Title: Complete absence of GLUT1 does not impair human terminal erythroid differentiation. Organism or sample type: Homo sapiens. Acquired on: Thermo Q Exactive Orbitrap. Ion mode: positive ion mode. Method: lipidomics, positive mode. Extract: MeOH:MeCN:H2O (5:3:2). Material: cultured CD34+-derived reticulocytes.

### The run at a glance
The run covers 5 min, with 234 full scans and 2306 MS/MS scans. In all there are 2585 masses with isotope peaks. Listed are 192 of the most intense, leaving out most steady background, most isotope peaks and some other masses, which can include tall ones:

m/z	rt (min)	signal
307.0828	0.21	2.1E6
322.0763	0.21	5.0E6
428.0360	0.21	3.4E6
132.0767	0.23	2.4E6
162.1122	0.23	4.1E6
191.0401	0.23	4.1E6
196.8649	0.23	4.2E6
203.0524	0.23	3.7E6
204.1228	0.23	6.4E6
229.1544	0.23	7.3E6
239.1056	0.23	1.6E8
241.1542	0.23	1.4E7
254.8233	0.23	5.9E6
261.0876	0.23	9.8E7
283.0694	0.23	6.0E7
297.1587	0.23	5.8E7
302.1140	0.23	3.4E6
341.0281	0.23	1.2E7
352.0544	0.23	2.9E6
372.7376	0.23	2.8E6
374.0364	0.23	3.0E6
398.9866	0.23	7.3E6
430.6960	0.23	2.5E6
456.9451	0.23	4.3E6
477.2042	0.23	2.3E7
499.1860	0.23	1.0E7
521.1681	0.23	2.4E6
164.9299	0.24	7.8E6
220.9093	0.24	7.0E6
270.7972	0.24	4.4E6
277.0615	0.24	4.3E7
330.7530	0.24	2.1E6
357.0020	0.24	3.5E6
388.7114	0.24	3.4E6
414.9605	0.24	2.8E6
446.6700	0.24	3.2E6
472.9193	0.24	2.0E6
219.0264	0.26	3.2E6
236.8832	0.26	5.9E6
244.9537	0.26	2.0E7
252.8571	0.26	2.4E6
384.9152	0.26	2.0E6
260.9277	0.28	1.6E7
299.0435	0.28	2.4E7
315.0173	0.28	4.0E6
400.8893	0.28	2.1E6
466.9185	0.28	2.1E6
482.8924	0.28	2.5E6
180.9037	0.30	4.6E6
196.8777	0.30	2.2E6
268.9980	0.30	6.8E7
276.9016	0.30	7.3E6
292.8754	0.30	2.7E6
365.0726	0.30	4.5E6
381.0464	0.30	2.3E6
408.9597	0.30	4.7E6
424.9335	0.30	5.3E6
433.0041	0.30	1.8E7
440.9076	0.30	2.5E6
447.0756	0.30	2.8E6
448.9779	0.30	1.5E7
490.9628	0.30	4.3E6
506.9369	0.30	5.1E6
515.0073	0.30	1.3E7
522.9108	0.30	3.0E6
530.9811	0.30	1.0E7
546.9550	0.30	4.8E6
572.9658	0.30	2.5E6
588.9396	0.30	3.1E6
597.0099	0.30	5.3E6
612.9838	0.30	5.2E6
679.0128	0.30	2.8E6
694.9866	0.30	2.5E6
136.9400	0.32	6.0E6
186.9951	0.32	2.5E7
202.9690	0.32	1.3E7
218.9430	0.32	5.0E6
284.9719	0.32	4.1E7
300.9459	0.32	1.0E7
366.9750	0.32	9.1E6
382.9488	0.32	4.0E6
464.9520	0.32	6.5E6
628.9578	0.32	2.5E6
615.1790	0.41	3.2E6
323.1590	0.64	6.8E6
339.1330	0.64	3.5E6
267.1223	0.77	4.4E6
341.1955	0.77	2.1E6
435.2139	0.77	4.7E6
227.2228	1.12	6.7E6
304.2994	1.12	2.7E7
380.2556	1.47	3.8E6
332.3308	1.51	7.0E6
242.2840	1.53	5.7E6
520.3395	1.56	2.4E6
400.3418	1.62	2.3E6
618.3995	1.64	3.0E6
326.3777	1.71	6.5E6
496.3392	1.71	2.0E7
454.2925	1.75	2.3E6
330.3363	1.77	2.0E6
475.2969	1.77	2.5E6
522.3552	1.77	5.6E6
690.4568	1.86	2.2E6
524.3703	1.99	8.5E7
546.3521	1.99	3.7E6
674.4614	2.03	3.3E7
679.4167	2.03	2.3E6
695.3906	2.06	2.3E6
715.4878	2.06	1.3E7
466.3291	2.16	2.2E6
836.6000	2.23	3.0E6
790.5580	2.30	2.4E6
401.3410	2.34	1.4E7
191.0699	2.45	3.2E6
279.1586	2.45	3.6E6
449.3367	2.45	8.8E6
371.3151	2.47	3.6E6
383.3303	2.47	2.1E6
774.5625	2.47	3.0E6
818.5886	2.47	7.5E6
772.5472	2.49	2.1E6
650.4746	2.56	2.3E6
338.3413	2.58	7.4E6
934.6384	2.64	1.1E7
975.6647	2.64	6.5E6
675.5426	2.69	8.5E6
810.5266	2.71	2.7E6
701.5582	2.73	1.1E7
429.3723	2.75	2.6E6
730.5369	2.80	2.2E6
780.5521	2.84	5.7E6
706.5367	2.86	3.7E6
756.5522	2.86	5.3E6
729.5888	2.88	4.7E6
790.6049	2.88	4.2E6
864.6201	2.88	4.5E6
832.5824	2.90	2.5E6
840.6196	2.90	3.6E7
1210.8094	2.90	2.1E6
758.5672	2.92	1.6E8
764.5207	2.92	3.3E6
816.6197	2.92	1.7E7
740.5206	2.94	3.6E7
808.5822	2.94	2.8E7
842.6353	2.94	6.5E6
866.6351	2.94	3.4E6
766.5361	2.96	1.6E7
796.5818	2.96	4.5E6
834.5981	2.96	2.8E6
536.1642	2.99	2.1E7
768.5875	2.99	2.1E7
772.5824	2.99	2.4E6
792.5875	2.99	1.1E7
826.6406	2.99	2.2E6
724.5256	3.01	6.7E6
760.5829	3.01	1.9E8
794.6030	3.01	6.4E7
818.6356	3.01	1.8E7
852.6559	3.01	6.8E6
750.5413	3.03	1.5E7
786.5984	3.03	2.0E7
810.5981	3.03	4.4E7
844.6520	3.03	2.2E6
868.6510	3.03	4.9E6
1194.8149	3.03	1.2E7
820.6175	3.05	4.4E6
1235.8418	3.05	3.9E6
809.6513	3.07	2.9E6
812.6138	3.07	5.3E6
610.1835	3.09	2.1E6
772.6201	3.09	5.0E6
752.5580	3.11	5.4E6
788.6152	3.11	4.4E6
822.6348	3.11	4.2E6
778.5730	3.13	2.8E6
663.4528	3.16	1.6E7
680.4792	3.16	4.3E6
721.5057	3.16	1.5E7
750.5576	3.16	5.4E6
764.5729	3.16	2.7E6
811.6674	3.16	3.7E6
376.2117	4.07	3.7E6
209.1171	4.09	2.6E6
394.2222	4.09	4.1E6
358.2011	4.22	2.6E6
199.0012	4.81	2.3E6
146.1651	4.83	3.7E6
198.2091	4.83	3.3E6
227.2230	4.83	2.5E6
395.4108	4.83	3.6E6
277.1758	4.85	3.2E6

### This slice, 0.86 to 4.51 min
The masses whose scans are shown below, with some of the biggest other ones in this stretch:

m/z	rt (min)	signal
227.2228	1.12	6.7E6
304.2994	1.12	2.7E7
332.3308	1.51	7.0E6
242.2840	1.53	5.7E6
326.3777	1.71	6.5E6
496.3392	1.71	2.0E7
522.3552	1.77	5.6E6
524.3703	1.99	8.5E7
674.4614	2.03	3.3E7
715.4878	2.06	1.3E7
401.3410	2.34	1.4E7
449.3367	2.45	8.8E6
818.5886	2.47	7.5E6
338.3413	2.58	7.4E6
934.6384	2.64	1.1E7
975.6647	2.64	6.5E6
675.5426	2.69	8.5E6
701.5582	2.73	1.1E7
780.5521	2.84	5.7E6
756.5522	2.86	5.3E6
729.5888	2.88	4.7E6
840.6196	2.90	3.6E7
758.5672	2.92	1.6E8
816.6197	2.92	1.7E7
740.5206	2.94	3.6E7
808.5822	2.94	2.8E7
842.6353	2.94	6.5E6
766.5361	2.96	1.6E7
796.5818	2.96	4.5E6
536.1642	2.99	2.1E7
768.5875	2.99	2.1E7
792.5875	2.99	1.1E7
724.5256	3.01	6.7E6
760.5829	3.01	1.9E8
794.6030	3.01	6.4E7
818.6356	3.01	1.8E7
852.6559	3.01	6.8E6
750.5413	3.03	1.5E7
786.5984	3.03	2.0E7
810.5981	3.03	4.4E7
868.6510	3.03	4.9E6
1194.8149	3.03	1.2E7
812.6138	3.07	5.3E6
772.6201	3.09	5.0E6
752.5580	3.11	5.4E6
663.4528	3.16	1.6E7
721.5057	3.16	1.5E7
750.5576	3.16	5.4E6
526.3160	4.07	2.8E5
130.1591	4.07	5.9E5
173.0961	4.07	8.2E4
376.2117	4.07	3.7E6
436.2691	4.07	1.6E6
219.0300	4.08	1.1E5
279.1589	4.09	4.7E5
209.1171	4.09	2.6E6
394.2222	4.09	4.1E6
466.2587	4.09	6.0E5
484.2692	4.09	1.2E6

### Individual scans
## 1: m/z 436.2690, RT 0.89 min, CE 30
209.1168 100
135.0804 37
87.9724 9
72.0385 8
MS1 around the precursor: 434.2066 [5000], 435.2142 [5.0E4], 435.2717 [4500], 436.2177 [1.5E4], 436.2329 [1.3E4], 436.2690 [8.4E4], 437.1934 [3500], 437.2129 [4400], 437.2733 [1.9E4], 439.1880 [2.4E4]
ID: The ion is C24H38NO6+. This scan alone may not settle the call.

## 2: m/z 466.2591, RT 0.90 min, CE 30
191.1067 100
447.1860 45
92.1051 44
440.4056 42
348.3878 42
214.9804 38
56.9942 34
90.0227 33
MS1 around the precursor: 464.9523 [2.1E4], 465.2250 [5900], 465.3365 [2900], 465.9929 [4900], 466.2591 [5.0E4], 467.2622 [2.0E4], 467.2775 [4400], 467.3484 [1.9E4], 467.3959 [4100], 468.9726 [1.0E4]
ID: The ion is C28H36NO5+. This scan alone may not settle the call. Much of the strong signal is not assigned to this ion.

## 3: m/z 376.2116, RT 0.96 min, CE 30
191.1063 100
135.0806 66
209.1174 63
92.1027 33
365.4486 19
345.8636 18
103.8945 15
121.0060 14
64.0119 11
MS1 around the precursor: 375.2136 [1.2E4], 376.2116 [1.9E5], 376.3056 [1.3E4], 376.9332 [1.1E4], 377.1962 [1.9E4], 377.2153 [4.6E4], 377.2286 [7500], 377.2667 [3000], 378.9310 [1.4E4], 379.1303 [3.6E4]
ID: The ion is C21H30NO5+. Another ion of the same compound would help confirm this. Confidence 0.96.
Annotated peaks:
- 209.1174 C12H17O3+
- 191.1063 C12H15O2+
- 135.0806 C9H11O+

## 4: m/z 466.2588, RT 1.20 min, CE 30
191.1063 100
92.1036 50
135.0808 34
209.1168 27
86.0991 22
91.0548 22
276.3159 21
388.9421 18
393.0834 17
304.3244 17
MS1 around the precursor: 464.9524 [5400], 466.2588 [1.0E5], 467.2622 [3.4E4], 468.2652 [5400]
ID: Tentative composition C28H36NO5+. This scan alone may not settle the call.

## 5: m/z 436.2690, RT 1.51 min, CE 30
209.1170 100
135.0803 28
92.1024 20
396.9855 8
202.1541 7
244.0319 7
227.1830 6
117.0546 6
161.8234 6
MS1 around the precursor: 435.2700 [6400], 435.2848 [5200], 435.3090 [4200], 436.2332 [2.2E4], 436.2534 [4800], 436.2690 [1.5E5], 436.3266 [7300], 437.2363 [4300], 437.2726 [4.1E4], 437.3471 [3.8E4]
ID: Likely CC(C)OCC(O)COc1ccc(C(C)(C)c2ccc(OCC(O)CO)cc2)cc1 (C24H34O6, [M+NH4]+). Confidence 0.76.
Structure candidates for C24H34O6 [M+NH4]+, most likely first:
- CC(C)OCC(O)COc1ccc(C(C)(C)c2ccc(OCC(O)CO)cc2)cc1 (76%)
- not listed (24%)
Annotated peaks:
- 209.1170 C12H17O3+
- 135.0803 C9H11O+
- 117.0546 C5H9O3+

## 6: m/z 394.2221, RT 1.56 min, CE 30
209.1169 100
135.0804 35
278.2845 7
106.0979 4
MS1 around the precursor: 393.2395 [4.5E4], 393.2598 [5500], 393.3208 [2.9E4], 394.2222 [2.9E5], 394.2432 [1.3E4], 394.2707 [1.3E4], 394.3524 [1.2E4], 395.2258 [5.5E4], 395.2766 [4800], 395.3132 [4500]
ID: Bisphenol A bis(2,3-dihydroxypropyl) ether, CC(C)(c1ccc(OCC(O)CO)cc1)c1ccc(OCC(O)CO)cc1; C21H28O6, [M+NH4]+. No standard was run.

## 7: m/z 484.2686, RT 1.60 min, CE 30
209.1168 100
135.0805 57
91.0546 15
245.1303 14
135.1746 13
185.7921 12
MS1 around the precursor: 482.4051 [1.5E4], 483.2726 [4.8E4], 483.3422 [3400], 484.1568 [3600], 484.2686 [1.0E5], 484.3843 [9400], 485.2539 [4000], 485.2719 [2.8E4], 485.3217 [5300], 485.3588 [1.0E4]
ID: Tentative composition C28H38NO6+. Another ion of the same compound would help confirm this.

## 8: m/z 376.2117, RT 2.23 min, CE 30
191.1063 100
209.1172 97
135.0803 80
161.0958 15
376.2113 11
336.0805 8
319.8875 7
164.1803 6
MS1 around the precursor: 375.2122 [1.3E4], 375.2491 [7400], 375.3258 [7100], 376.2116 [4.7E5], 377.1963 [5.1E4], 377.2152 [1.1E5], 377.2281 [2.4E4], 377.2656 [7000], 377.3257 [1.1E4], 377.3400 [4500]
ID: Likely Bisphenol A (2,3-dihydroxypropyl) glycidyl ether, CC(C)(c1ccc(OCC(O)CO)cc1)c1ccc(OCC2CO2)cc1 (C21H26O5, [M+NH4]+). Confidence 0.88. Class: Benzene and substituted derivatives.
Structure candidates for C21H26O5 [M+NH4]+, most likely first:
- Bisphenol A (2,3-dihydroxypropyl) glycidyl ether, CC(C)(c1ccc(OCC(O)CO)cc1)c1ccc(OCC2CO2)cc1 (88%)
- not listed (12%)
Annotated peaks:
- 376.2113 precursor
- 209.1172 C12H17O3+
- 191.1063 C12H15O2+
- 161.0958 C11H13O+
- 135.0803 C9H11O+

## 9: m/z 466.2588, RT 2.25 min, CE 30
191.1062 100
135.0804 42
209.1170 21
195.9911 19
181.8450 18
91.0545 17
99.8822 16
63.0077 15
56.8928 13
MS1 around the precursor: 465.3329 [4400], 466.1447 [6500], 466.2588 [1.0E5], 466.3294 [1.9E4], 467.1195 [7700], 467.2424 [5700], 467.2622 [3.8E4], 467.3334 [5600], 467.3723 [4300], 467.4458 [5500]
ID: Tentative composition C28H36NO5+. This scan alone may not settle the call.

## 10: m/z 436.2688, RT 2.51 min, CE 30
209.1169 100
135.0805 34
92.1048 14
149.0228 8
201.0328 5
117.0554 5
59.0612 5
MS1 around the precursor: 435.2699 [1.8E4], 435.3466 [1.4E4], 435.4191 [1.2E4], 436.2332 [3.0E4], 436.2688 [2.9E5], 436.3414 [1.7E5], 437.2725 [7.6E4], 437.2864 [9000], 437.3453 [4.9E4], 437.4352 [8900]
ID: Likely CC(C)OCC(O)COc1ccc(C(C)(C)c2ccc(OCC(O)CO)cc2)cc1 (C24H34O6, [M+NH4]+). Confidence 0.77. Class: Benzene and substituted derivatives.
Structure candidates for C24H34O6 [M+NH4]+, most likely first:
- CC(C)OCC(O)COc1ccc(C(C)(C)c2ccc(OCC(O)CO)cc2)cc1 (77%)
- not listed (23%)
Annotated peaks:
- 209.1169 C12H17O3+
- 135.0805 C9H11O+
- 117.0554 C5H9O3+

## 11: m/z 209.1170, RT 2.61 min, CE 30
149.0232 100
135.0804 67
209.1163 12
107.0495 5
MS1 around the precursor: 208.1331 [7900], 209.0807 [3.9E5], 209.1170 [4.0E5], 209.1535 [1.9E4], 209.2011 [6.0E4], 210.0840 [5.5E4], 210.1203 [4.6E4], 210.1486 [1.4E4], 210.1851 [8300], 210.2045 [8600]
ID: This mass peaks at the same time as that of scan 5, whose fragments include this mass, so it may be a piece formed before the scan. Going by this scan only: The ion is C12H17O3+. Possibly formed in the source. Much of the strong signal is not assigned to this ion. The spectrum may be mixed.

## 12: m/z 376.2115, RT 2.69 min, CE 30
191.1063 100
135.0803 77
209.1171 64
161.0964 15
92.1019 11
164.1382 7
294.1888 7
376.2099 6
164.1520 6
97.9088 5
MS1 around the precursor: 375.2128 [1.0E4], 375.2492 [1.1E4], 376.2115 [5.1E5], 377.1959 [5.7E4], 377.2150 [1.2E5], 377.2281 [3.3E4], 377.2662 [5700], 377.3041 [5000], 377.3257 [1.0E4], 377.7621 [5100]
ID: The ion is C21H30NO5+. Another ion of the same compound would help confirm this. Confidence 0.98.
Annotated peaks:
- 376.2099 precursor
- 209.1171 C12H17O3+
- 191.1063 C12H15O2+
- 161.0964 C11H13O+
- 135.0803 C9H11O+

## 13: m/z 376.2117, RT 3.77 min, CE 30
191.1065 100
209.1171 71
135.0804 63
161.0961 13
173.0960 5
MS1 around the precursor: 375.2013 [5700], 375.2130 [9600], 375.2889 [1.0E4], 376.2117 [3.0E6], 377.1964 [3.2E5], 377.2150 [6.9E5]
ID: [M+NH4]+ of Bisphenol A (2,3-dihydroxypropyl) glycidyl ether (C21H26O5); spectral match. CC(C)(c1ccc(OCC(O)CO)cc1)c1ccc(OCC2CO2)cc1 Regioisomers cannot be ruled out by MS2.
Annotated peaks:
- 209.1171 C12H17O3+
- 191.1065 C12H15O2+
- 173.0960 C12H13O+
- 161.0961 C11H13O+
- 135.0804 C9H11O+

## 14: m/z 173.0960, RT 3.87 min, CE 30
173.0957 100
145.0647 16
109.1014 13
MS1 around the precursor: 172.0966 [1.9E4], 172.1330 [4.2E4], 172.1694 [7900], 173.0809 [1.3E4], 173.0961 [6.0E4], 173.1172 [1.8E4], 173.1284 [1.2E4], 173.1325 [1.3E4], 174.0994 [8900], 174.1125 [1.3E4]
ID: The ion is C12H13O+. This scan alone may not settle the call. Confidence 0.95. The spectrum may be mixed.
Structure candidates, most likely first:
- Precocene I, COc1ccc2c(c1)OC(C)(C)C=C2 as [M+H-H2O]+ (19%)
- 5,6,7,8-tetrahydro-2H-cyclobuta[a]naphthalen-1-one, O=C1Cc2ccc3c(c21)CCCC3 as [M+H]+ (5%)
- 3,5,6,7-tetrahydro-s-indacen-1-ol, OC1=CCc2cc3c(cc21)CCC3 as [M+H]+ (4%)
- not listed (72%)
Annotated peaks:
- 173.0957 precursor
- 145.0647 C10H9O+ loss of C2H4

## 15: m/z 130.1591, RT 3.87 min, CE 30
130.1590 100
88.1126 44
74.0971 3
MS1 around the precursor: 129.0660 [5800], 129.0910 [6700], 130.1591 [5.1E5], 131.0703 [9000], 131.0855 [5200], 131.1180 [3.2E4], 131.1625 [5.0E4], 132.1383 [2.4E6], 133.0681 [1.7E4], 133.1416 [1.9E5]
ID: The ion is C8H20N+. Confidence 1.00. Class: Organonitrogen compounds.
Annotated peaks:
- 130.1590 precursor
- 88.1126 C5H14N+ loss of C3H6
- 74.0971 C4H12N+ loss of C4H8

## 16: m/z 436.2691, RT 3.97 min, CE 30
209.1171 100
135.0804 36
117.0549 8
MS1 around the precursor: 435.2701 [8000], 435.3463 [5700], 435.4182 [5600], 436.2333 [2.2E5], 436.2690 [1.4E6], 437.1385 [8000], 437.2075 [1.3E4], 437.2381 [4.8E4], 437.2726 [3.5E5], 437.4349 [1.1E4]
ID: Likely CC(C)OCC(O)COc1ccc(C(C)(C)c2ccc(OCC(O)CO)cc2)cc1 (C24H34O6, [M+NH4]+). Confidence 0.78. Class: Benzene and substituted derivatives.
Structure candidates for C24H34O6 [M+NH4]+, most likely first:
- CC(C)OCC(O)COc1ccc(C(C)(C)c2ccc(OCC(O)CO)cc2)cc1 (78%)
- not listed (22%)
Annotated peaks:
- 209.1171 C12H17O3+
- 135.0804 C9H11O+
- 117.0549 C5H9O3+

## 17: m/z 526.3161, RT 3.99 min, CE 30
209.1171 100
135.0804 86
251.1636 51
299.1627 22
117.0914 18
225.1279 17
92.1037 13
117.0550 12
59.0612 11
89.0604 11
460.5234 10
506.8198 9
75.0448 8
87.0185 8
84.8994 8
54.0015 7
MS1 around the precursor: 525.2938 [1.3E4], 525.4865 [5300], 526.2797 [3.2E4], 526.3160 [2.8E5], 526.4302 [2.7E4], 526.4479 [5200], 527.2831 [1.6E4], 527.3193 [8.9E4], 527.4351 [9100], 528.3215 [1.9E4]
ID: Ion C31H44NO6+, likely [M+NH4]+ of C31H40O6; structure open. Confidence 0.92. Class: Benzene and substituted derivatives.
Structure candidates for C31H40O6 [M+NH4]+, most likely first:
- CC(C)OCC(O)COc1ccc(C(C)(C)c2ccc(OCC(O)COCc3ccccc3)cc2)cc1 (in silico) (21%)
- not listed (79%)
Annotated peaks:
- 225.1279 C16H17O+
- 209.1171 C12H17O3+
- 135.0804 C9H11O+
- 117.0914 C6H13O2+
- 117.0550 C5H9O3+
- 75.0448 C3H7O2+

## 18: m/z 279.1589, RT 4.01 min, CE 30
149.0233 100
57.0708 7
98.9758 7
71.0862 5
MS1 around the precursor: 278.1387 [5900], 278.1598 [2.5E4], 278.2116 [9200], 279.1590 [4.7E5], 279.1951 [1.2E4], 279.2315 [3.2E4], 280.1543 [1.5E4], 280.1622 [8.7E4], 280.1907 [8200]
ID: Tentatively MEHP, CCCCC(CC)COC(=O)c1ccccc1C(=O)O (C16H22O4, [M+H]+). Confidence 0.55.
Structure candidates for C16H22O4 [M+H]+, most likely first:
- MEHP, CCCCC(CC)COC(=O)c1ccccc1C(=O)O (55%)
- Dibutyl phthalate, CCCCOC(=O)c1ccccc1C(=O)OCCCC (8%)
- Octyl hydrogen phthalate, CCCCCCCCOC(=O)c1ccccc1C(=O)O (6%)
- Diisobutyl phthalate, CC(C)COC(=O)c1ccccc1C(=O)OCC(C)C (4%)
- not listed (27%)
Annotated peaks:
- 149.0233 C8H5O3+
- 71.0862 C5H11+
- 57.0708 C4H9+

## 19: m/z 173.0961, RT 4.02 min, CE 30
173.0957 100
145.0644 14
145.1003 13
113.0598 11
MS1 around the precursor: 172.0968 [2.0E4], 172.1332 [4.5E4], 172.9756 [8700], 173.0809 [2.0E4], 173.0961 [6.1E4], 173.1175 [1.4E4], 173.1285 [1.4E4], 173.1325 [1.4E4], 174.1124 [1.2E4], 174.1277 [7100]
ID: Tentative composition C12H13O+. This scan alone may not settle the call. The spectrum may be mixed.

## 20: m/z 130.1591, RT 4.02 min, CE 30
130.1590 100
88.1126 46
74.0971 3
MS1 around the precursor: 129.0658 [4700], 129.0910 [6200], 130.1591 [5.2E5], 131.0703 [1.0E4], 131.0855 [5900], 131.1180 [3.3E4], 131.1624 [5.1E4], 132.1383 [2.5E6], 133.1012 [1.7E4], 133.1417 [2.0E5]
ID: The ion is C8H20N+. Confidence 1.00.
Annotated peaks:
- 130.1590 precursor
- 88.1126 C5H14N+ loss of C3H6
- 74.0971 C4H12N+ loss of C4H8

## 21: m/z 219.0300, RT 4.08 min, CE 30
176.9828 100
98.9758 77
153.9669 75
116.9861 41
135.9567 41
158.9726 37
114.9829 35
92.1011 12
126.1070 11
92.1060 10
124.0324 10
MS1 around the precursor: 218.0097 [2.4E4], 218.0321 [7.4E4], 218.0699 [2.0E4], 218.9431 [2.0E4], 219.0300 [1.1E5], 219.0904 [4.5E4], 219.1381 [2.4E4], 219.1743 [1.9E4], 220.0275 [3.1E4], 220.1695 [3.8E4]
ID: Reads as inorganic or metal-containing ion. Confidence 0.80. The spectrum may be mixed.

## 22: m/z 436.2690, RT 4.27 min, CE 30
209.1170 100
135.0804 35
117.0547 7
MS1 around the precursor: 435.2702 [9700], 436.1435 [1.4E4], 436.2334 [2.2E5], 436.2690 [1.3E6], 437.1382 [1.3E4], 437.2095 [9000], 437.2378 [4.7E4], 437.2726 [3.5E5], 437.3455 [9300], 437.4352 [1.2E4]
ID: Likely CC(C)OCC(O)COc1ccc(C(C)(C)c2ccc(OCC(O)CO)cc2)cc1 (C24H34O6, [M+NH4]+). Confidence 0.78. Class: Benzene and substituted derivatives.
Structure candidates for C24H34O6 [M+NH4]+, most likely first:
- CC(C)OCC(O)COc1ccc(C(C)(C)c2ccc(OCC(O)CO)cc2)cc1 (78%)
- not listed (22%)
Annotated peaks:
- 209.1170 C12H17O3+
- 135.0804 C9H11O+
- 117.0547 C5H9O3+

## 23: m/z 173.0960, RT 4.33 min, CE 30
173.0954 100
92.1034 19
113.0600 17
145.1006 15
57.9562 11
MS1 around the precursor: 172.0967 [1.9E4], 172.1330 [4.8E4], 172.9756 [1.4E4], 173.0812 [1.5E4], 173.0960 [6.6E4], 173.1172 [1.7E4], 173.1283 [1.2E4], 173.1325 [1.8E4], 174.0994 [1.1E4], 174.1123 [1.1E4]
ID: Tentative composition C12H13O+. This scan alone may not settle the call. The spectrum may be mixed.

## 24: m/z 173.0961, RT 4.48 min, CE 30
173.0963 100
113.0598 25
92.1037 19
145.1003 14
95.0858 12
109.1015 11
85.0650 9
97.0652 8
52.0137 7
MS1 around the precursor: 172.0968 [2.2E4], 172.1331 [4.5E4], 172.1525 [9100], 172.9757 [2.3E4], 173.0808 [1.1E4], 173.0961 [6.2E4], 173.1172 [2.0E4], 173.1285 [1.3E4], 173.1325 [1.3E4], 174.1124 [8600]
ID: Tentative composition C12H13O+. This scan alone may not settle the call. The spectrum may be mixed.

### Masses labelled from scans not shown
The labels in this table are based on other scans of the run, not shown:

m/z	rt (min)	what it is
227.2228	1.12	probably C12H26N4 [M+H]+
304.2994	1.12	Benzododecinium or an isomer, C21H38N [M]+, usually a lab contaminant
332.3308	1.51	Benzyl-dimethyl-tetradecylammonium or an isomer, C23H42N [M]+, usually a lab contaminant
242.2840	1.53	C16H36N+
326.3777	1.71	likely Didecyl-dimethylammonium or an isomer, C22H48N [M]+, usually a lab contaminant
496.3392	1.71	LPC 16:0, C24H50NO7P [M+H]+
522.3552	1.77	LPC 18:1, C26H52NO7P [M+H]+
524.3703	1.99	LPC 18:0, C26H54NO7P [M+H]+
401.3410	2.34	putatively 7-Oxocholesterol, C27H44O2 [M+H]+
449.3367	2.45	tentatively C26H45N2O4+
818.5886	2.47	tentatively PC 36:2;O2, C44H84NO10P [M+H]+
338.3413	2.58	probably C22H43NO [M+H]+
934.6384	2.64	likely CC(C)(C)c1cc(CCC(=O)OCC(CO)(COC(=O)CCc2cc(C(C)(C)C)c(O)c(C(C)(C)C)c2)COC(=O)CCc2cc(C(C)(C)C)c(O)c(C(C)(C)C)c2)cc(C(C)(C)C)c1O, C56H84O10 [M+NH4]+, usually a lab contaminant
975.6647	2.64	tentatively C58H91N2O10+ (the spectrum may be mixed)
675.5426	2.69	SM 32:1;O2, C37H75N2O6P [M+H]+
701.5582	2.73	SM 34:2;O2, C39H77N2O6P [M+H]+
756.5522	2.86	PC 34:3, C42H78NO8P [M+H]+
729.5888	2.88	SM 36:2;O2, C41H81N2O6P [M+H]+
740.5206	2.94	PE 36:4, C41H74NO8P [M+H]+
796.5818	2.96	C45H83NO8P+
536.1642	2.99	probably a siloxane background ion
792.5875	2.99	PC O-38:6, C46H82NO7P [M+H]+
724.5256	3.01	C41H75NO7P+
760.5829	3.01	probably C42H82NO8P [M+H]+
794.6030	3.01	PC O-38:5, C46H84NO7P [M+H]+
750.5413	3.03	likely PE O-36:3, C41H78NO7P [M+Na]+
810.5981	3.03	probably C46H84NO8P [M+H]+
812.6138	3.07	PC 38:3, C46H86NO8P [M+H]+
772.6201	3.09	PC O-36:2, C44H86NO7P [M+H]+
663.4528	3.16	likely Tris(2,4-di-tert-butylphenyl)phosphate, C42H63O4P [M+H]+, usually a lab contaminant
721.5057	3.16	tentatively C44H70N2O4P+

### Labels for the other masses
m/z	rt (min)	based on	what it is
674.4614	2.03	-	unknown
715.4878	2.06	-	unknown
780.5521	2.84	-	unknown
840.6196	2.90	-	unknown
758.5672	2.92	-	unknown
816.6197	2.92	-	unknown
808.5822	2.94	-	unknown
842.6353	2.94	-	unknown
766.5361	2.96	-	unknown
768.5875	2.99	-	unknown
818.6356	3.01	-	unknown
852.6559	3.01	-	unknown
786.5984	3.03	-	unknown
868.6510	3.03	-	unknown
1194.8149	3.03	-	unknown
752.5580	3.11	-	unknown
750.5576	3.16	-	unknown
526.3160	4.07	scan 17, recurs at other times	probably C31H40O6 [M+NH4]+ (perhaps background, or a peak's tail)
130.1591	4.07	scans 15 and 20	C8H20N+
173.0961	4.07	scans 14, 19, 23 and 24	probably C12H13O+ (the spectrum may be mixed)
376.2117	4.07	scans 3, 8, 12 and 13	likely Bisphenol A (2,3-dihydroxypropyl) glycidyl ether, C21H26O5 [M+NH4]+, usually a lab contaminant
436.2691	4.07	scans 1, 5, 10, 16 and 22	likely CC(C)OCC(O)COc1ccc(C(C)(C)c2ccc(OCC(O)CO)cc2)cc1, C24H34O6 [M+NH4]+, usually a lab contaminant
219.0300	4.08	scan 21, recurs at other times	probably an inorganic or metal-containing ion (perhaps background, or a peak's tail)
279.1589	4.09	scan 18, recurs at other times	tentatively MEHP, C16H22O4 [M+H]+, usually a lab contaminant (perhaps background, or a peak's tail)
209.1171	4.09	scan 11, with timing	C12H17O3+, probably an in-source fragment of the molecule that gives 376.2117 (C21H26O5), usually a lab contaminant
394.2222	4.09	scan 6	likely Bisphenol A bis(2,3-dihydroxypropyl) ether, C21H28O6 [M+NH4]+, usually a lab contaminant
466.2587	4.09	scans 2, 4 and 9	probably C28H36NO5+ (the spectrum may be mixed)
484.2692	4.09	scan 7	tentatively C28H38NO6+

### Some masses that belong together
- At 4.07 min, 2 masses probably come from one molecule, likely Bisphenol A (2,3-dihydroxypropyl) glycidyl ether (C21H26O5), usually a lab contaminant: 376.2117 [M+NH4]+ and 209.1171 fragment.